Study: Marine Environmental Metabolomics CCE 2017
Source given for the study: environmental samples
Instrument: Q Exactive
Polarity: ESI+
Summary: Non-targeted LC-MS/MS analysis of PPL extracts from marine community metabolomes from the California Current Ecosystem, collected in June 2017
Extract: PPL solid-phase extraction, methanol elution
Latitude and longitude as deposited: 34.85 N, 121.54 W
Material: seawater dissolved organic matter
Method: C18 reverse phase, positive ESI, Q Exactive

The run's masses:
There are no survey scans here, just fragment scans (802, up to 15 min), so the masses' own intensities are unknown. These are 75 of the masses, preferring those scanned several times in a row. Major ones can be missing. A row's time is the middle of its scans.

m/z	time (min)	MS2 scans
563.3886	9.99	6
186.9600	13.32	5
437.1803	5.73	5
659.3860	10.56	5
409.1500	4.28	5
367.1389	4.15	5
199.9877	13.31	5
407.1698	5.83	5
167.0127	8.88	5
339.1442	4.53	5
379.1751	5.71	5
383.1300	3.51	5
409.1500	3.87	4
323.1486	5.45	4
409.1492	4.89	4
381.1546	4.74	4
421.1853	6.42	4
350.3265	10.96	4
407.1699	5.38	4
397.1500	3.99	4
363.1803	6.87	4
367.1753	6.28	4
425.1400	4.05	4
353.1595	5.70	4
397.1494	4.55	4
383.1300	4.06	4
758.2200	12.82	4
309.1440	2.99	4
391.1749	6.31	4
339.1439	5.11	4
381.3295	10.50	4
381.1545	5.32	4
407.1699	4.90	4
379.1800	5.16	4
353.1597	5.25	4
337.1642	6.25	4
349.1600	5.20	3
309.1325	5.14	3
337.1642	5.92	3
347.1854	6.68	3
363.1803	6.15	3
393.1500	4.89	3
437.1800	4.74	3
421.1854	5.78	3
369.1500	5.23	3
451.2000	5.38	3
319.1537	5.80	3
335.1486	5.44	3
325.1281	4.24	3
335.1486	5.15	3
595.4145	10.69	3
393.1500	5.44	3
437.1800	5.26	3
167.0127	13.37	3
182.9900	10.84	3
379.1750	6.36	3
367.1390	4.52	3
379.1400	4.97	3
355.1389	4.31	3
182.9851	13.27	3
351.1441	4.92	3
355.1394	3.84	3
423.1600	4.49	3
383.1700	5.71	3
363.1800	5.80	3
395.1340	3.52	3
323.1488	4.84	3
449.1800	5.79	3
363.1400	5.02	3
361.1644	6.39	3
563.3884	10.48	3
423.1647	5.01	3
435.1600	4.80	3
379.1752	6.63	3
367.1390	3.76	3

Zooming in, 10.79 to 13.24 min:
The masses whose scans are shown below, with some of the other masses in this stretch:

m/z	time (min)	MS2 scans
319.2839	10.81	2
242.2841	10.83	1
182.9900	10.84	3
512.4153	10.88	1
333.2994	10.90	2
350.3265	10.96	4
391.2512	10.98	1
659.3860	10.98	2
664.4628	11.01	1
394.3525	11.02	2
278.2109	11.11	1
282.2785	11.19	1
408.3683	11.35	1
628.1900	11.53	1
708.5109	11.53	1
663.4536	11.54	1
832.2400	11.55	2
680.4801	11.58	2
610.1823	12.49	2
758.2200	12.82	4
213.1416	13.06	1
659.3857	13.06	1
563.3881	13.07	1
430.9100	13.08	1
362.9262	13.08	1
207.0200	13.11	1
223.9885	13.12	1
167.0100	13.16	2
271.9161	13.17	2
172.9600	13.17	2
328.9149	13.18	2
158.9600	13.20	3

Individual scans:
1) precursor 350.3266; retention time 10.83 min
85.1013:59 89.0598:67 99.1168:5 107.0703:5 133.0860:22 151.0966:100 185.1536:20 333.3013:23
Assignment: [M+NH4]+ of C19H40O4; a weak lead is 2-[2-(2-tridecoxyethoxy)ethoxy]ethanol, CCCCCCCCCCCCCOCCOCCOCCO or something close to it. Class: Organooxygen compounds.
Assigned peaks: 85.1013: C6H13+ | 99.1168: C7H15+ | 107.0703: C4H11O3+ | 151.0966: C6H15O4+ | 185.1536: C11H21O2+ | 333.3013: C19H41O4+ (NH3 lost)

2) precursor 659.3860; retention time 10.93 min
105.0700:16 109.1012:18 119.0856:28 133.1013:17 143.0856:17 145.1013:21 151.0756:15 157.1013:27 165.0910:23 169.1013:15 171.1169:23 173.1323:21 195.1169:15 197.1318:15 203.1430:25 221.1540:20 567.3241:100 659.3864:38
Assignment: Small ions: 173.1323 C13H17+, 171.1169 C13H15+, 169.1013 C13H13+, 151.0756 C9H11O2+, 145.1013 C11H13+, 143.0856 C11H11+, 133.1013 C10H13+, 119.0856 C9H11+, 109.1012 C8H13+, 105.0700 C8H9+. Formula candidates: C31H55N4O11+ 0.22; C41H56O5P+ 0.22.

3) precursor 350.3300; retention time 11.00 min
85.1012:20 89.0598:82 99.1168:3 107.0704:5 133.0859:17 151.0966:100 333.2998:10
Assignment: Small ions: 133.0859 C6H13O3+, 107.0704 C4H11O3+, 89.0598 C4H9O2+, 85.1012 C6H13+. Possible markers: 133.0859 (polyethylene glycol unit), 89.0598 (polyethylene glycol unit).

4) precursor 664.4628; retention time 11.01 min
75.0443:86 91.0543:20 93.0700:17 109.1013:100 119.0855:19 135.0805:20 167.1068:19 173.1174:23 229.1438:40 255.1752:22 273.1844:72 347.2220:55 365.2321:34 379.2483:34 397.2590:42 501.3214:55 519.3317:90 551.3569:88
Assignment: Ion formula probably C34H66NO11+.
Assigned peaks: 75.0443: C3H7O2+ | 91.0543: C7H7+ | 93.0700: C7H9+ | 109.1013: C8H13+ | 119.0855: C9H11+ | 135.0805: C9H11O+ | 167.1068: C10H15O2+ | 173.1174: C9H17O3+ | 229.1438: C12H21O4+ | 255.1752: C18H23O+ | 273.1844: C18H25O2+ | 347.2220: C21H31O4+ | 365.2321: C21H33O5+ | 551.3569: C31H51O8+

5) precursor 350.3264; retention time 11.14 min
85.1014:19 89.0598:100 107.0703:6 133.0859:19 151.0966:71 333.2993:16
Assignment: [M+NH4]+ of C19H40O4; a weak lead is 2-[2-(2-tridecoxyethoxy)ethoxy]ethanol, CCCCCCCCCCCCCOCCOCCOCCO or something close to it. Class: Organooxygen compounds.
Assigned peaks: 85.1014: C6H13+ | 107.0703: C4H11O3+ | 151.0966: C6H15O4+ | 333.2993: C19H41O4+ (NH3 lost)

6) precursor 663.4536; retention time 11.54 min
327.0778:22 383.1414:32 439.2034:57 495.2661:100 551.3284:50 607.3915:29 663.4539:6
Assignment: [M+H]+, C42H63O4P, CC(C)(C)c1ccc(OP(=O)(Oc2ccc(C(C)(C)C)cc2C(C)(C)C)Oc2ccc(C(C)(C)C)cc2C(C)(C)C)c(C(C)(C)C)c1, Tris(2,4-di-tert-butylphenyl)phosphate [level 2] Regioisomers cannot be ruled out by MS2. Class: Organic acids and derivatives / Organic phosphoric acids and derivatives.
Assigned peaks: 383.1414: C22H24O4P+ | 439.2034: C26H32O4P+ | 495.2661: C30H40O4P+ | 551.3284: C34H48O4P+ | 607.3915: C38H56O4P+ (C4H8 lost) | 663.4539: C42H64O4P+ (precursor)

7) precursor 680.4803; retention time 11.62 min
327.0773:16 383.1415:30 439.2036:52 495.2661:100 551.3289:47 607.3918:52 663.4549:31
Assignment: Elutes with scan 6, and together they fit one molecule, C42H63O4P, as [M+H]+ there and [M+NH4]+ here. [M+NH4]+ of C42H63O4P, probably Tris(2,4-di-tert-butylphenyl)phosphate, CC(C)(C)c1ccc(OP(=O)(Oc2ccc(C(C)(C)C)cc2C(C)(C)C)Oc2ccc(C(C)(C)C)cc2C(C)(C)C)c(C(C)(C)C)c1. Class: Organic phosphoric acids and derivatives.
Assigned peaks: 327.0773: C18H16O4P+ | 383.1415: C22H24O4P+ | 439.2036: C26H32O4P+ | 495.2661: C30H40O4P+ | 551.3289: C34H48O4P+ | 607.3918: C38H56O4P+ (C4H11N lost) | 663.4549: C42H64O4P+ (NH3 lost)
Chance of each structure for C42H63O4P [M+NH4]+: Tris(2,4-di-tert-butylphenyl)phosphate, CC(C)(C)c1ccc(OP(=O)(Oc2ccc(C(C)(C)C)cc2C(C)(C)C)Oc2ccc(C(C)(C)C)cc2C(C)(C)C)c(C(C)(C)C)c1 84% | none of these 16%

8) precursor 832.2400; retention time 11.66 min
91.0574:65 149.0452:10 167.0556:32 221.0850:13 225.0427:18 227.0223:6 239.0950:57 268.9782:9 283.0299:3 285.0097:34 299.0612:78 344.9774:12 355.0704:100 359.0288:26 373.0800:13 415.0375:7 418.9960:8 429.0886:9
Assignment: Likely siloxane background ion.

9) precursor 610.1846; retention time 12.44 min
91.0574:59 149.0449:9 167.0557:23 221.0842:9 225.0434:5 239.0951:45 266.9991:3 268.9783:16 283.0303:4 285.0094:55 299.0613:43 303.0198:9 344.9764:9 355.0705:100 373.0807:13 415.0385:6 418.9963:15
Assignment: Likely siloxane background ion.

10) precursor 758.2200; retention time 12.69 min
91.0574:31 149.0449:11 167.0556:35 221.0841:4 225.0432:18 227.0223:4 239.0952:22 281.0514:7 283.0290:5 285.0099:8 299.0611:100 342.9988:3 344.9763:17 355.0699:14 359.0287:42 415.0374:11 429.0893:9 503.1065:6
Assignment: Likely siloxane background ion.

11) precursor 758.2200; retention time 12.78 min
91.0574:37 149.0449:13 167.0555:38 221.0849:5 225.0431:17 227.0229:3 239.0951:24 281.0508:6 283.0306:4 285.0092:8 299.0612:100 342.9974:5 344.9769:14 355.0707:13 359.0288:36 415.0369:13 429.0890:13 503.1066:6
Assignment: Likely siloxane background ion.

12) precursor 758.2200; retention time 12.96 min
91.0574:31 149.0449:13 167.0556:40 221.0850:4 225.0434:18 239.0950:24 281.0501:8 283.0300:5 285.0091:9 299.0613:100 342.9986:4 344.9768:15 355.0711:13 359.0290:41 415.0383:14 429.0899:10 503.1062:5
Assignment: Likely siloxane background ion.

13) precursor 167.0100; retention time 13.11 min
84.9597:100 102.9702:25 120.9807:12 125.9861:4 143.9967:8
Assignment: Reads as calcium adduct ion (CaC3H8N2O2Na+).

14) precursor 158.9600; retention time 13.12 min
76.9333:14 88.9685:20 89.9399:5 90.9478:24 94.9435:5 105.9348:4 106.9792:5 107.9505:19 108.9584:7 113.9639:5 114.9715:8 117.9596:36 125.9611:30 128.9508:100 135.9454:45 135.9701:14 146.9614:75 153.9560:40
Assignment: Likely inorganic or metal-containing ion.

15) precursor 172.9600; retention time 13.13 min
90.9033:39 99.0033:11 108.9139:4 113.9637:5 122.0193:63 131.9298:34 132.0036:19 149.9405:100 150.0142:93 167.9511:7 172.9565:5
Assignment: Likely inorganic or metal-containing ion.

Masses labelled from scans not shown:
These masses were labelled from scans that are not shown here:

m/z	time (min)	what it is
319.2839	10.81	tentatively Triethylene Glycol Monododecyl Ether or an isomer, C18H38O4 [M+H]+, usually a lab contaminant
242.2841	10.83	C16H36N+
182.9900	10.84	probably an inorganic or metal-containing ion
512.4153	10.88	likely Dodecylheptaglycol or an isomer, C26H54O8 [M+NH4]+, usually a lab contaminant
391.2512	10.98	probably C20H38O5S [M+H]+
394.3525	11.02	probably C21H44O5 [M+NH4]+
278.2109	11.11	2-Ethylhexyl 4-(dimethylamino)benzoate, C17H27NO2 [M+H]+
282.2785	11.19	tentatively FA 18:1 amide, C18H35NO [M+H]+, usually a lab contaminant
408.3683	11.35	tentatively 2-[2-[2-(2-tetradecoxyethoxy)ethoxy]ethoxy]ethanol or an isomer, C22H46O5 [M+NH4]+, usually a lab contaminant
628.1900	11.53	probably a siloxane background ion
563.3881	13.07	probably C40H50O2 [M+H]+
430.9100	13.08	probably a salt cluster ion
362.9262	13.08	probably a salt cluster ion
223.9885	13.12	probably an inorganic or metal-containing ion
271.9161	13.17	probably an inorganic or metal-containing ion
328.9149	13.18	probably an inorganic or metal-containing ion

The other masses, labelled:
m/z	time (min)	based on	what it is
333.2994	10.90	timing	probably [M+H]+ of the molecule that gives 350.3265 (tentatively 2-[2-(2-tridecoxyethoxy)ethoxy]ethanol or an isomer), usually a lab contaminant
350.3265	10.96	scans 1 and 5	tentatively 2-[2-(2-tridecoxyethoxy)ethoxy]ethanol or an isomer, C19H40O4 [M+NH4]+, usually a lab contaminant
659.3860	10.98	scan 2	unlabelled
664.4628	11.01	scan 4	tentatively C34H66NO11+
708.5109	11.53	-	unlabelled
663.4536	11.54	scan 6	putatively Tris(2,4-di-tert-butylphenyl)phosphate, C42H63O4P [M+H]+, usually a lab contaminant
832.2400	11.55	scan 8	probably a siloxane background ion
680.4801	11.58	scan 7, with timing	probably [M+NH4]+ of the molecule that gives 663.4536 (putatively Tris(2,4-di-tert-butylphenyl)phosphate), usually a lab contaminant
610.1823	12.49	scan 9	probably a siloxane background ion
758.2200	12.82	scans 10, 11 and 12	probably a siloxane background ion
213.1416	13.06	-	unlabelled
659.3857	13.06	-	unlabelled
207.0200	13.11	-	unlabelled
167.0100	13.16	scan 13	probably a calcium adduct ion
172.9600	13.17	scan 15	probably an inorganic or metal-containing ion
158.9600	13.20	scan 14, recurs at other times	probably an inorganic or metal-containing ion (perhaps background, or a peak's tail)

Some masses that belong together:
- At 10.96 min, 2 masses probably come from one molecule, tentatively 2-[2-(2-tridecoxyethoxy)ethoxy]ethanol or an isomer (C19H40O4), usually a lab contaminant: 350.3265 [M+NH4]+ and 333.2994 [M+H]+.
- At 11.54 min, 2 masses probably come from one molecule, putatively Tris(2,4-di-tert-butylphenyl)phosphate (C42H63O4P), usually a lab contaminant: 663.4536 [M+H]+ and 680.4801 [M+NH4]+.